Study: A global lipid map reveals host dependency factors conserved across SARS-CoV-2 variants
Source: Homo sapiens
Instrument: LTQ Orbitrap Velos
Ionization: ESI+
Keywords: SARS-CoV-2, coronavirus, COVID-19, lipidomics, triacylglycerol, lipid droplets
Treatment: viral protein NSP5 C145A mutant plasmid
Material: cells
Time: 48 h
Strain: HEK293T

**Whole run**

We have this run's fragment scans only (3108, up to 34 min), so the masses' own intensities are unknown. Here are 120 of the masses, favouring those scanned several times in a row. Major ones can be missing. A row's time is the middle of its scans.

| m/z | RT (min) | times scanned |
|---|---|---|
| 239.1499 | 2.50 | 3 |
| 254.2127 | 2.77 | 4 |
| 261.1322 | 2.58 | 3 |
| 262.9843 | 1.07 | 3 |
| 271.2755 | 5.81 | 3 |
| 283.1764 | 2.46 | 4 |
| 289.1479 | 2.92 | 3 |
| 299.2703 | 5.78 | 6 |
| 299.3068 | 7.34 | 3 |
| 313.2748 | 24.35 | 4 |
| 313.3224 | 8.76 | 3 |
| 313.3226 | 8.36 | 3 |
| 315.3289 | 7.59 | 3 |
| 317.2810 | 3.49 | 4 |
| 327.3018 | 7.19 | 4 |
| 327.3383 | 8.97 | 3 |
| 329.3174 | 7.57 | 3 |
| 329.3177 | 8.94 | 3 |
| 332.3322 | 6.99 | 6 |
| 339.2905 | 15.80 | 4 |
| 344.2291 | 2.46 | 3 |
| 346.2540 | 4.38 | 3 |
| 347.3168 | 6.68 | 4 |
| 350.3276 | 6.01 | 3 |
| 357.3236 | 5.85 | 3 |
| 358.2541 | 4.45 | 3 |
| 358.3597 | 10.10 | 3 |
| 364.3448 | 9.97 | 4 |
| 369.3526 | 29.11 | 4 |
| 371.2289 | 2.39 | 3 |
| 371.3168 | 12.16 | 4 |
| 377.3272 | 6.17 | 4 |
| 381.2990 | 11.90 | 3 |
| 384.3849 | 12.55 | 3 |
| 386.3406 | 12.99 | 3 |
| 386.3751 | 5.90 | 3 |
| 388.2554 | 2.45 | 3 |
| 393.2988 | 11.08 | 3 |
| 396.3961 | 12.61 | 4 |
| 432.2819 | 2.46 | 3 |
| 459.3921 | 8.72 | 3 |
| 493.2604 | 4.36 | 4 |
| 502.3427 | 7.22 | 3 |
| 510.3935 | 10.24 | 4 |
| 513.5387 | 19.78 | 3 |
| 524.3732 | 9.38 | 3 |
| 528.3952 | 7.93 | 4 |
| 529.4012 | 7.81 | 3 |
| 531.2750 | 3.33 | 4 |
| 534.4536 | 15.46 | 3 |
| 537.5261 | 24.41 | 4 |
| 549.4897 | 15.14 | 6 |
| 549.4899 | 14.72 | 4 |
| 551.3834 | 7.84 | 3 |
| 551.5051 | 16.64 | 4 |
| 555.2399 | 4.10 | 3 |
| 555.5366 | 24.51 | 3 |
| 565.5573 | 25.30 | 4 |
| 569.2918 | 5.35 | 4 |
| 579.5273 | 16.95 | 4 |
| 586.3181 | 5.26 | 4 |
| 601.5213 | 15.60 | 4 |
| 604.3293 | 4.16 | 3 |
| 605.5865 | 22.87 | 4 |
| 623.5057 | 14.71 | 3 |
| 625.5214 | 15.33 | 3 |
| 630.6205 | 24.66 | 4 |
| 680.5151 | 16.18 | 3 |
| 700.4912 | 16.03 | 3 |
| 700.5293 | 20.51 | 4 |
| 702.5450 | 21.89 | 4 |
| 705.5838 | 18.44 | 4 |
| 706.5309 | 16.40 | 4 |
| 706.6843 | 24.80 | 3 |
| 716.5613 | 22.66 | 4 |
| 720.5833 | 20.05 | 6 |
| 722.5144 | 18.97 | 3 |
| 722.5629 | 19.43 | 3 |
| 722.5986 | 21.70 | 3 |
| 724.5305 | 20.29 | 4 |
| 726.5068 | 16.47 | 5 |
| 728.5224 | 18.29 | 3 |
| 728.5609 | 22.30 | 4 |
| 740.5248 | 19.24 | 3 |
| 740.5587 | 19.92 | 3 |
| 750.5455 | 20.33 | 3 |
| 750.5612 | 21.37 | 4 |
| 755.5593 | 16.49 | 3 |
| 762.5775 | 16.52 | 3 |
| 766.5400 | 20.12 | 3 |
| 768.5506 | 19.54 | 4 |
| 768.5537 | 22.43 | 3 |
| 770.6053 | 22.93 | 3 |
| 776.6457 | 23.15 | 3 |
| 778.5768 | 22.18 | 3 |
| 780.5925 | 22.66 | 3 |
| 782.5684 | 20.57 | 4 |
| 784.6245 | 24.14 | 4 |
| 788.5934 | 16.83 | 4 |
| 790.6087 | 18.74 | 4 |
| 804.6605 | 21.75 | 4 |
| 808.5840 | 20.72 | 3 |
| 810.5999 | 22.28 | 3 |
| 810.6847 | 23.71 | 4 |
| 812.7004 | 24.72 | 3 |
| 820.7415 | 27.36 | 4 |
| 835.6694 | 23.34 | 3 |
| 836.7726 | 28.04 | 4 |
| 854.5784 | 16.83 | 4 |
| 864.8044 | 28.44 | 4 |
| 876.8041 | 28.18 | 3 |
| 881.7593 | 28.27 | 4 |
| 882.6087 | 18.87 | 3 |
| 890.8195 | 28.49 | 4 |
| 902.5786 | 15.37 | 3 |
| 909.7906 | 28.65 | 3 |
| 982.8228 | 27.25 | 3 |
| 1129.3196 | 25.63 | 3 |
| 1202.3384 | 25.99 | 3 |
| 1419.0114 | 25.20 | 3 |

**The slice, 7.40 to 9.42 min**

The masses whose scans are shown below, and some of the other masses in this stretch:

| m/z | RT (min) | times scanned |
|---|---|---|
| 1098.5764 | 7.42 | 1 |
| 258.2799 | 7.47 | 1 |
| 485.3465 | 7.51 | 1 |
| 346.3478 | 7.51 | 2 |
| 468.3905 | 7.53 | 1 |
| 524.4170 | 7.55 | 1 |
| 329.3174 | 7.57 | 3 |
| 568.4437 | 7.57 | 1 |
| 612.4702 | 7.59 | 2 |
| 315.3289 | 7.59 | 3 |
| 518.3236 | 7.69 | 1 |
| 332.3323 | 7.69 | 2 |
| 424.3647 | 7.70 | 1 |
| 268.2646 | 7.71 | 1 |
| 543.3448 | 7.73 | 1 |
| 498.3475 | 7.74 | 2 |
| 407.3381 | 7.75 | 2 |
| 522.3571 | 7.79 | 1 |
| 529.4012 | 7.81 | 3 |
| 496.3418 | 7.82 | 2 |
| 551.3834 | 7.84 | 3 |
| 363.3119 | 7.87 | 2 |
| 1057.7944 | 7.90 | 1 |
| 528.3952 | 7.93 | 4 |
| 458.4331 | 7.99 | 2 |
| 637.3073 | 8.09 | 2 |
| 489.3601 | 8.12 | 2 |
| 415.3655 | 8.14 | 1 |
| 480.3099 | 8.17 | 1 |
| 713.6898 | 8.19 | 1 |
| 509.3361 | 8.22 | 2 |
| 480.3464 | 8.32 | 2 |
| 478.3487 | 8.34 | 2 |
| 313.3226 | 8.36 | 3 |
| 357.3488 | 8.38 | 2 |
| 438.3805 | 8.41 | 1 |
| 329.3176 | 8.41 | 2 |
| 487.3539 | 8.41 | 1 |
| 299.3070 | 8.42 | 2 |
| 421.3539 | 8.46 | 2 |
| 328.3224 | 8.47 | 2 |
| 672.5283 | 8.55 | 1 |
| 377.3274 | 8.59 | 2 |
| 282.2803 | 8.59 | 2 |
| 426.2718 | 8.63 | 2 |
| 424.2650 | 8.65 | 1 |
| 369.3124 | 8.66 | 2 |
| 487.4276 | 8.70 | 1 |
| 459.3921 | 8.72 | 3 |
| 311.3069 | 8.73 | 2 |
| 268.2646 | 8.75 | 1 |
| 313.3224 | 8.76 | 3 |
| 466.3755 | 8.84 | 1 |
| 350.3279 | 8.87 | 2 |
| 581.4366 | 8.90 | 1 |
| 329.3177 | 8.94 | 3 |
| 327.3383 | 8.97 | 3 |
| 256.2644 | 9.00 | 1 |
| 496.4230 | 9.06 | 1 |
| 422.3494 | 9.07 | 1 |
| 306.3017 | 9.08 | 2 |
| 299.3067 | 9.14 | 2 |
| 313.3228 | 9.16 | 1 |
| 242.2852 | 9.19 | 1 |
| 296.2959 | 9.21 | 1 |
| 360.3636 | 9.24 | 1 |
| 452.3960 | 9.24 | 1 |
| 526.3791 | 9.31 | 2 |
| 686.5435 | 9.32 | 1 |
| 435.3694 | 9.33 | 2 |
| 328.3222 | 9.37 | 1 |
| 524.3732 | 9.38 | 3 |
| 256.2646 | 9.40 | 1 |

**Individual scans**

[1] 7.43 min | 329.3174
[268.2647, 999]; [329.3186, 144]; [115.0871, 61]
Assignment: Ion formula C19H41N2O2+; adduct and structure open. (p = 0.95).
Fragment ions:
329.3186: C19H41N2O2+ (precursor)
268.2647: C17H34NO+
115.0871: C5H11N2O+
Candidates for C19H40N2O2 [M+H]+, with the chance of each:
N,N-dimethyl-3-(tetradecanoylamino)propan-1-amine oxide, CCCCCCCCCCCCCC(=O)NCCC[N+](C)(C)[O-] 0.27
not listed 0.73

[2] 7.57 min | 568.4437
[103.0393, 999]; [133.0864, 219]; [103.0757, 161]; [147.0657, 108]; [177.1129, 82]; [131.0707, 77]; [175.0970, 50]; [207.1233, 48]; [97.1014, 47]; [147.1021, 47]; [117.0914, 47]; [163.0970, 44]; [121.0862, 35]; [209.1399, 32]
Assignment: [M+NH4]+ of C29H58O9; a weak lead is CCCCCCCCCCCCCCCOCCOCCOCCOCCOCCOCCOCC(=O)O or something close to it. (p = 0.65). Likely class: Carboxylic acids and derivatives.
Fragment ions:
207.1233: C9H19O5+
177.1129: C8H17O4+
175.0970: C8H15O4+
163.0970: C7H15O4+
147.1021: C7H15O3+
147.0657: C6H11O4+
133.0864: C6H13O3+
131.0707: C6H11O3+
117.0914: C6H13O2+
103.0757: C5H11O2+
103.0393: C4H7O3+
97.1014: C7H13+

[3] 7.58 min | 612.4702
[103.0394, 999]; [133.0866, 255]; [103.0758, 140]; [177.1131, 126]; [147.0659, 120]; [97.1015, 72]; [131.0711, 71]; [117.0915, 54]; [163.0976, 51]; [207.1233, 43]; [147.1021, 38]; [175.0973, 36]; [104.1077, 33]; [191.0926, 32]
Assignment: Likely formula C31H62O10 ([M+NH4]+, ion C31H66NO10+). (p = 0.99). Likely class: Carboxylic acids and derivatives.
Fragment ions:
207.1233: C9H19O5+
177.1131: C8H17O4+
163.0976: C7H15O4+
147.0659: C6H11O4+
133.0866: C6H13O3+
131.0711: C6H11O3+
117.0915: C6H13O2+
103.0758: C5H11O2+
103.0394: C4H7O3+
97.1015: C7H13+
Candidates for C31H62O10 [M+NH4]+, with the chance of each:
CCCCCCCCCCCCCCCOCCOCCOCCOCCOCCOCCOCCOCC(=O)O 0.14
CCCCCCCCCCCOCCOCCOCCOCCOCCOCCOCCOCC(=O)OC(C)(C)C (in silico) 0.05
not listed 0.81

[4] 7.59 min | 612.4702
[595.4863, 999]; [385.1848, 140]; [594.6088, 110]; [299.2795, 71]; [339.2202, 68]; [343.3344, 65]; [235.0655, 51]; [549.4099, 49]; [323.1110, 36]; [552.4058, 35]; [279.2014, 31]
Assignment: Ion formula C31H66NO10+; adduct and structure open. A better scan would help confirm this. Much of the strong signal is not assigned to this ion.

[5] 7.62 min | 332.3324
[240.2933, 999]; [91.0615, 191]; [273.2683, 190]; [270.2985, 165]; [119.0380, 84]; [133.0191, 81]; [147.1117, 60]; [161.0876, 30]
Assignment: Tentative composition C23H42N+. A better scan would help confirm this. Much of the strong signal is not assigned to this ion.

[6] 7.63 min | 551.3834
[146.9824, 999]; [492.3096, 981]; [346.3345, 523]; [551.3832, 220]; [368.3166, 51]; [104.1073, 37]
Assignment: Tentative composition C32H52N2NaO4+. Another ion of the same compound would help confirm this.

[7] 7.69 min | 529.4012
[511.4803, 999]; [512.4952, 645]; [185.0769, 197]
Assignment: Tentative composition C32H53N2O4+. A better scan would help confirm this. Much of the strong signal is not assigned to this ion.

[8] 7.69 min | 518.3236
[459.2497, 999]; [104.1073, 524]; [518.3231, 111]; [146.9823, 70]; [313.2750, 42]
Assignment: Likely the lipid LPC 16:0 (C24H50NO7P, [M+Na]+). (p = 0.73).
Fragment ions:
518.3231: C24H50NNaO7P+ (precursor)
459.2497: C21H41NaO7P+
313.2750: C19H37O3+
146.9823: C2H5NaO4P+
104.1073: C5H14NO+

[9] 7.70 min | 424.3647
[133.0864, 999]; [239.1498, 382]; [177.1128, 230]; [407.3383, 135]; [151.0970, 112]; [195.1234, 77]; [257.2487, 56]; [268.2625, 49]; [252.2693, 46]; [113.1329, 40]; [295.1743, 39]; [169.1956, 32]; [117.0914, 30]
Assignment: Likely Laureth-5, CCCCCCCCCCCCOCCOCCOCCOCCOCCO or a close isomer (C22H46O6, [M+NH4]+). (p = 0.76).
Fragment ions:
407.3383: C22H47O6+
239.1498: C10H23O6+
195.1234: C8H19O5+
151.0970: C6H15O4+

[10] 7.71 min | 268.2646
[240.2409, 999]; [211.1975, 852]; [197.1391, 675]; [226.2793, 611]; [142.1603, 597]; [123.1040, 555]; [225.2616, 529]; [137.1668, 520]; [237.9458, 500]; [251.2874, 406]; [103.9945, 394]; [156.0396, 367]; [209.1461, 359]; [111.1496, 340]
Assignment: Tentative composition C17H34NO+. A better scan would help confirm this. Much of the strong signal is not assigned to this ion.

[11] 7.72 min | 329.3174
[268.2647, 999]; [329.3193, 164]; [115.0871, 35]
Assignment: Ion formula C19H41N2O2+; adduct and structure open. (p = 0.96).
Fragment ions:
329.3193: C19H41N2O2+ (precursor)
268.2647: C17H34NO+
Candidates for C19H40N2O2 [M+H]+, with the chance of each:
N,N-dimethyl-3-(tetradecanoylamino)propan-1-amine oxide, CCCCCCCCCCCCCC(=O)NCCC[N+](C)(C)[O-] 0.20
not listed 0.80

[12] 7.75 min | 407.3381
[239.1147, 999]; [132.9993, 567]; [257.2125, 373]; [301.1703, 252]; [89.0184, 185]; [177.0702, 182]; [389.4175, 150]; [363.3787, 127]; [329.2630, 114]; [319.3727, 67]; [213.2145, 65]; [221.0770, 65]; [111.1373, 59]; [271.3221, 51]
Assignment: Comes out with scan 9, and the two masses fit one molecule, C22H46O6, as [M+NH4]+ there and [M+H]+ here. That would make the ion C22H47O6+.

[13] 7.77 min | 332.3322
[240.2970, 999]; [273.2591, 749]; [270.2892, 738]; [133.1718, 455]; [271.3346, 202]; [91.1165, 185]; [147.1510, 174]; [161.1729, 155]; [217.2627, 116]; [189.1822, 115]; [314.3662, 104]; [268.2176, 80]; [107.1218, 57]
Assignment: Tentative composition C23H42N+. Much of the strong signal is not assigned to this ion.

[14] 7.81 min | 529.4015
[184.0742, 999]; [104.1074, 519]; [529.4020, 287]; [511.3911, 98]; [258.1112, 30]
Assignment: The ion is best explained as C32H53N2O4+.
Fragment ions:
529.4020: C32H53N2O4+ (precursor)
511.3911: C32H51N2O3+
104.1074: C5H14NO+

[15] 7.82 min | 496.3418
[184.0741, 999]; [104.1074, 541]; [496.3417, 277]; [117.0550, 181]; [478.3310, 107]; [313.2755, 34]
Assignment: Fragments are those of a lysophosphatidylcholine. Mass fits LPC 16:0, C24H50NO7P, as [M+H]+.
Fragment ions:
496.3417: C24H51NO7P+ (precursor)
478.3310: C24H49NO6P+
184.0741: C5H15NO4P+
117.0550: C5H9O3+
104.1074: C5H14NO+

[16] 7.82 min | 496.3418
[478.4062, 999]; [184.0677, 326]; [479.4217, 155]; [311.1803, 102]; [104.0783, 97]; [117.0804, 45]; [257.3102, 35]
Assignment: Tentative composition C24H51NO7P+. A better scan would help confirm this. Much of the strong signal is not assigned to this ion.

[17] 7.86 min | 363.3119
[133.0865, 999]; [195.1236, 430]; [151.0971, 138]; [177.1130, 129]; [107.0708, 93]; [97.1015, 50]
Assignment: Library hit: 3,6,9,12-Tetraoxatetracosan-1-ol; C20H42O5; [M+H]+; C(COCCOCCOCCCCCCCCCCCC)OCCO. The spectrum does not place double bonds or branches.
Fragment ions:
195.1236: C8H19O5+
151.0971: C6H15O4+

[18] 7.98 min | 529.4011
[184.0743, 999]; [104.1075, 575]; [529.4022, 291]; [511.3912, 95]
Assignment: The ion is best explained as C32H53N2O4+.
Fragment ions:
529.4022: C32H53N2O4+ (precursor)
511.3912: C32H51N2O3+
104.1075: C5H14NO+

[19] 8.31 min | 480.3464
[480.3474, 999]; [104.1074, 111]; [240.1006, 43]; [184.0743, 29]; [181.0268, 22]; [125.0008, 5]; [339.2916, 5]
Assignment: Likely formula C24H50NO6P ([M+H]+, ion C24H51NO6P+). (p = 0.95). Likely class: Glycerophospholipids.
Fragment ions:
480.3474: C24H51NO6P+ (precursor)
339.2916: C21H39O3+
240.1006: C8H19NO5P+
184.0743: C5H15NO4P+
181.0268: C5H10O5P+
125.0008: C2H6O4P+
104.1074: C5H14NO+

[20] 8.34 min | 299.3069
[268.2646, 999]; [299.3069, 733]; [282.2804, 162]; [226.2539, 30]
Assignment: Likely formula C18H38N2O ([M+H]+, ion C18H39N2O+). (p = 1.00).
Fragment ions:
299.3069: C18H39N2O+ (precursor)
282.2804: C18H36NO+
268.2646: C17H34NO+
Candidates for C18H38N2O [M+H]+, with the chance of each:
N-[3-(methylamino)propyl]tetradecanamide, CCCCCCCCCCCCCC(=O)NCCCNC 0.42
not listed 0.58

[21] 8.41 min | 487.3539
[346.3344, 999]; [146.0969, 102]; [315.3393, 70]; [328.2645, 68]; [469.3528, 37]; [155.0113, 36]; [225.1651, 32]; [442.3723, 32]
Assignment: Neutral losses: C2H8NO4P to 346.3344. Fragments with one fitting formula: 146.0969 C10H12N+.

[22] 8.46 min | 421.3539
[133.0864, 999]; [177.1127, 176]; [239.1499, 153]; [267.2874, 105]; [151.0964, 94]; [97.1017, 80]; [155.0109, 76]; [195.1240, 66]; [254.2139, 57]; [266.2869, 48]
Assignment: Likely formula C23H48O6 ([M+H]+, ion C23H49O6+). (p = 0.94).
Fragment ions:
239.1499: C10H23O6+
195.1240: C8H19O5+
151.0964: C6H15O4+
97.1017: C7H13+
Candidates for C23H48O6 [M+H]+, with the chance of each:
2-[2-[2-[2-(2-tridecoxyethoxy)ethoxy]ethoxy]ethoxy]ethanol, CCCCCCCCCCCCCOCCOCCOCCOCCOCCO 0.23
CC(C)CCCCCCCCCCOCCOCCOCCOCCOCCO 0.12
not listed 0.65

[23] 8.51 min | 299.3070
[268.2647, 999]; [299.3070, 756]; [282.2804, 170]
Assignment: Likely formula C18H38N2O ([M+H]+, ion C18H39N2O+). (p = 1.00).
Fragment ions:
299.3070: C18H39N2O+ (precursor)
282.2804: C18H36NO+
268.2647: C17H34NO+
Candidates for C18H38N2O [M+H]+, with the chance of each:
N-[3-(methylamino)propyl]tetradecanamide, CCCCCCCCCCCCCC(=O)NCCCNC 0.44
not listed 0.56

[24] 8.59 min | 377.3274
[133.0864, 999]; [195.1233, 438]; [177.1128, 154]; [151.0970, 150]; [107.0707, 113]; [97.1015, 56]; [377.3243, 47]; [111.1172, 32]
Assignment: Likely formula C21H44O5 ([M+H]+, ion C21H45O5+). (p = 0.99). Likely class: Organooxygen compounds.
Fragment ions:
377.3243: C21H45O5+ (precursor)
195.1233: C8H19O5+
151.0970: C6H15O4+
107.0707: C4H11O3+
97.1015: C7H13+

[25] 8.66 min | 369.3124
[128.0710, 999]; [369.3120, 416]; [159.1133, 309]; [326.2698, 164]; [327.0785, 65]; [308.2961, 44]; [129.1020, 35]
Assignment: Tentative composition C21H41N2O3+. (p = 0.67).
Fragment ions:
369.3120: C21H41N2O3+ (precursor)
326.2698: C19H36NO3+
308.2961: C20H38NO+
159.1133: C7H15N2O2+
128.0710: C6H10NO2+

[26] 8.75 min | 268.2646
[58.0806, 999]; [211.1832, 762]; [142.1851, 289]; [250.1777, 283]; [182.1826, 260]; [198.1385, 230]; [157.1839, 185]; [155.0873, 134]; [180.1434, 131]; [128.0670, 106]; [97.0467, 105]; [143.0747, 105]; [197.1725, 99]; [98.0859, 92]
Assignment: Ion formula C17H34NO+; adduct and structure open. Possibly formed in the source. Much of the strong signal is not assigned to this ion.

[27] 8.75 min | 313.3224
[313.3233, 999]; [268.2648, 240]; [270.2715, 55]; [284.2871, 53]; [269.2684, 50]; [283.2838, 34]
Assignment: Likely formula C19H40N2O ([M+H]+, ion C19H41N2O+). (p = 0.90).
Fragment ions:
313.3233: C19H41N2O+ (precursor)
268.2648: C17H34NO+
Candidates for C19H40N2O [M+H]+, with the chance of each:
N-[3-(dimethylamino)propyl]tetradecanamide, CCCCCCCCCCCCCC(=O)NCCCN(C)C 0.43
N-[2-(dimethylamino)ethyl]pentadecanamide, CCCCCCCCCCCCCCC(=O)NCCN(C)C 0.10
N-[2-(dimethylamino)ethyl]-N-methyltetradecanamide, CCCCCCCCCCCCCC(=O)N(C)CCN(C)C 0.03
not listed 0.44

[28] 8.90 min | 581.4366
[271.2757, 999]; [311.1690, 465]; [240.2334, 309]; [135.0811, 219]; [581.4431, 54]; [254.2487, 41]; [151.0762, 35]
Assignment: Fragments with one fitting formula: 135.0811 C9H11O+. Tentative formulas, best first: C33H61N2O4S+ 0.23.

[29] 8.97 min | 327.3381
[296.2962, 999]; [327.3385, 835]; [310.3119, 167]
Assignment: Ion formula C20H43N2O+; adduct and structure open. (p = 0.99).
Fragment ions:
327.3385: C20H43N2O+ (precursor)
310.3119: C20H40NO+
296.2962: C19H38NO+

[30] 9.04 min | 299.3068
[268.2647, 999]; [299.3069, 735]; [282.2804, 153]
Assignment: Likely formula C18H38N2O ([M+H]+, ion C18H39N2O+). (p = 1.00).
Fragment ions:
299.3069: C18H39N2O+ (precursor)
282.2804: C18H36NO+
268.2647: C17H34NO+
Candidates for C18H38N2O [M+H]+, with the chance of each:
N-[3-(methylamino)propyl]tetradecanamide, CCCCCCCCCCCCCC(=O)NCCCNC 0.39
not listed 0.61

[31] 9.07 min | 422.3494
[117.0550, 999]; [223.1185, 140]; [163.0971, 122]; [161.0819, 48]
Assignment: [M+NH4]+ of C22H44O6; a weak lead is methyl 2-[2-[2-(2-tridecoxyethoxy)ethoxy]ethoxy]acetate, CCCCCCCCCCCCCOCCOCCOCCOCC(=O)OC or something close to it. (p = 0.61).
Fragment ions:
223.1185: C9H19O6+
163.0971: C7H15O4+
161.0819: C7H13O4+
117.0550: C5H9O3+

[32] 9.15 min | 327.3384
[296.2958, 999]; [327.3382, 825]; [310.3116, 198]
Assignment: Ion formula C20H43N2O+; adduct and structure open. (p = 0.98).
Fragment ions:
327.3382: C20H43N2O+ (precursor)
310.3116: C20H40NO+
296.2958: C19H38NO+

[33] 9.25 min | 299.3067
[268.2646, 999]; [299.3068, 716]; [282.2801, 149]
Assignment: Likely formula C18H38N2O ([M+H]+, ion C18H39N2O+). (p = 0.99).
Fragment ions:
299.3068: C18H39N2O+ (precursor)
282.2801: C18H36NO+
268.2646: C17H34NO+
Candidates for C18H38N2O [M+H]+, with the chance of each:
N-[3-(methylamino)propyl]tetradecanamide, CCCCCCCCCCCCCC(=O)NCCCNC 0.28
not listed 0.72

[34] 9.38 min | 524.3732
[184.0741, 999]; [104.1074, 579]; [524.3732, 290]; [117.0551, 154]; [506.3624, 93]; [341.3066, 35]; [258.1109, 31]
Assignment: LPC 18:0, C26H54NO7P, [M+H]+; lysophosphatidylcholine by its class-specific fragments. The spectrum gives chain length, not branching or attachment site.
Fragment ions:
524.3732: C26H55NO7P+ (precursor)
506.3624: C26H53NO6P+
184.0741: C5H15NO4P+
117.0551: C5H9O3+
104.1074: C5H14NO+

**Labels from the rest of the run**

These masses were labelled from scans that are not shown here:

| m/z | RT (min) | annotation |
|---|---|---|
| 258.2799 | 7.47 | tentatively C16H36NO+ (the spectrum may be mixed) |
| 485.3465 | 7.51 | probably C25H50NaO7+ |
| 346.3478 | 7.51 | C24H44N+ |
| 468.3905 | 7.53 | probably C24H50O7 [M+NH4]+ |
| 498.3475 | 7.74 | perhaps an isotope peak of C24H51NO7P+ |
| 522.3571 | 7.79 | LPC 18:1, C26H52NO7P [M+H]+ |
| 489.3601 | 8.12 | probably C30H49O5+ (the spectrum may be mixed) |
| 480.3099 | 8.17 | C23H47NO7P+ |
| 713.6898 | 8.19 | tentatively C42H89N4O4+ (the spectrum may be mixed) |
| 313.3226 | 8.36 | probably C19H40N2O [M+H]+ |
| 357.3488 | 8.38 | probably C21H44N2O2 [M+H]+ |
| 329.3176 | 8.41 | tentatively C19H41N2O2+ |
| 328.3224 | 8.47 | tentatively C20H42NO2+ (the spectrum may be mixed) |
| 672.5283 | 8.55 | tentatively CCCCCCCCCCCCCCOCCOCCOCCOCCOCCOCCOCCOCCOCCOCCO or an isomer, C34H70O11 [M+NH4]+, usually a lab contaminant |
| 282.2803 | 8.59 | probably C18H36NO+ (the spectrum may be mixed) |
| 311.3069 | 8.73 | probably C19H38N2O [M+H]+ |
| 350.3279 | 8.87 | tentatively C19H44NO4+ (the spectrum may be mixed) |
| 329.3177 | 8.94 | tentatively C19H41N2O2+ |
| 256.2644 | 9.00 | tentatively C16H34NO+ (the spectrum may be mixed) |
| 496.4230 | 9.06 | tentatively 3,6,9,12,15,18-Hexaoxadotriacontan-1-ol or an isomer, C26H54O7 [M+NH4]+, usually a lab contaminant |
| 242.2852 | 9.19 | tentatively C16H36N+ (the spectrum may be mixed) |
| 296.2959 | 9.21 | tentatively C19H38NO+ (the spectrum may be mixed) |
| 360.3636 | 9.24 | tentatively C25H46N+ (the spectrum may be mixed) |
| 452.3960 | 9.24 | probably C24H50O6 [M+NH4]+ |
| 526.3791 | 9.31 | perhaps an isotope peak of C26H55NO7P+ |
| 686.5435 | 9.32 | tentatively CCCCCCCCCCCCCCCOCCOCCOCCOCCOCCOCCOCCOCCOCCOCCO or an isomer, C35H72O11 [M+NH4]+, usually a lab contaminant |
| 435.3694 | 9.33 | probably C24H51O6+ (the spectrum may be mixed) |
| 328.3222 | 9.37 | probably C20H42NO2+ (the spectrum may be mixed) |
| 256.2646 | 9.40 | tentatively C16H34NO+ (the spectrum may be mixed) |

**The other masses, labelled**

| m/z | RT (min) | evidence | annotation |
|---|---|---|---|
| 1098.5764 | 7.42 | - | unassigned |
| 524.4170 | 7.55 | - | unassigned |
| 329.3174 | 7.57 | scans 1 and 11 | C19H41N2O2+ |
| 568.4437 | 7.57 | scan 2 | tentatively CCCCCCCCCCCCCCCOCCOCCOCCOCCOCCOCCOCC(=O)O or an isomer, C29H58O9 [M+NH4]+, usually a lab contaminant |
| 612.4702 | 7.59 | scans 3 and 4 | probably C31H62O10 [M+NH4]+ |
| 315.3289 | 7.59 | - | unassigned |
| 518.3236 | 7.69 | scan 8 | likely LPC 16:0, C24H50NO7P [M+Na]+ |
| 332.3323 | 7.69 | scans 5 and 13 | tentatively C23H42N+ (the spectrum may be mixed) |
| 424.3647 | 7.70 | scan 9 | likely Laureth-5 or an isomer, C22H46O6 [M+NH4]+, usually a lab contaminant |
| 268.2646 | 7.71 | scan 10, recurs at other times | tentatively C17H34NO+ (the spectrum may be mixed) (perhaps background, or a peak's tail) |
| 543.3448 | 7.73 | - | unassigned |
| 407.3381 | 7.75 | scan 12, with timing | probably [M+H]+ of the molecule that gives 424.3647 (likely Laureth-5 or an isomer), usually a lab contaminant |
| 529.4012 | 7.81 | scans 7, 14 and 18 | tentatively C32H53N2O4+ (the spectrum may be mixed) |
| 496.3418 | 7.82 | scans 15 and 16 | LPC 16:0, C24H50NO7P [M+H]+ |
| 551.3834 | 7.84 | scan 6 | tentatively C32H52N2NaO4+ |
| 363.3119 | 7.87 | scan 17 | putatively 3,6,9,12-Tetraoxatetracosan-1-ol or an isomer, C20H42O5 [M+H]+, usually a lab contaminant |
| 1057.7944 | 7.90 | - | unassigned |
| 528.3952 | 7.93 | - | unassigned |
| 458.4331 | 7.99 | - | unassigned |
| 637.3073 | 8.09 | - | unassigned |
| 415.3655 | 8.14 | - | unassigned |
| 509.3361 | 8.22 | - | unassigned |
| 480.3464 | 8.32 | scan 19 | probably C24H50NO6P [M+H]+ |
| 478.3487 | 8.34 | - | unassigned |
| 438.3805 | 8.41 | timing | probably [M+NH4]+ of the molecule that gives 421.3539 (C23H48O6) |
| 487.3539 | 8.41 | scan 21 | unassigned |
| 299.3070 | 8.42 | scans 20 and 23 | probably C18H38N2O [M+H]+ |
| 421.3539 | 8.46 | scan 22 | probably C23H48O6 [M+H]+ |
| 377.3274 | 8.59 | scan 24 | probably C21H44O5 [M+H]+ |
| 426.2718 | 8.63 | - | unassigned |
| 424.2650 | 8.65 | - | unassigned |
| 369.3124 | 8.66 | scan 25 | tentatively C21H41N2O3+ |
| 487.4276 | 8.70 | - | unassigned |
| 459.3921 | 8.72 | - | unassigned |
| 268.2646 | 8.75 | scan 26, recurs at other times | probably C17H34NO+ (the spectrum may be mixed) (perhaps background, or a peak's tail) |
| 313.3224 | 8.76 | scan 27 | probably C19H40N2O [M+H]+ |
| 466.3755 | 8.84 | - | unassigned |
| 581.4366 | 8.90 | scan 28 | unassigned |
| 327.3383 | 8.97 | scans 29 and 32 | C20H43N2O+ |
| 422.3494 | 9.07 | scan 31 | tentatively methyl 2-[2-[2-(2-tridecoxyethoxy)ethoxy]ethoxy]acetate or an isomer, C22H44O6 [M+NH4]+, usually a lab contaminant |
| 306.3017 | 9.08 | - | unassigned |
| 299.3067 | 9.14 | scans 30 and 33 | probably C18H38N2O [M+H]+ |
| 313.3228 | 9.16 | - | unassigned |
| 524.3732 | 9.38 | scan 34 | LPC 18:0, C26H54NO7P [M+H]+ |

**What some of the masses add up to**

- At 7.70 min, 2 masses probably come from one molecule, likely Laureth-5 or an isomer (C22H46O6), usually a lab contaminant: 424.3647 [M+NH4]+ and 407.3381 [M+H]+.
- At 8.46 min, 2 masses probably come from one molecule, C23H48O6: 421.3539 [M+H]+ and 438.3805 [M+NH4]+.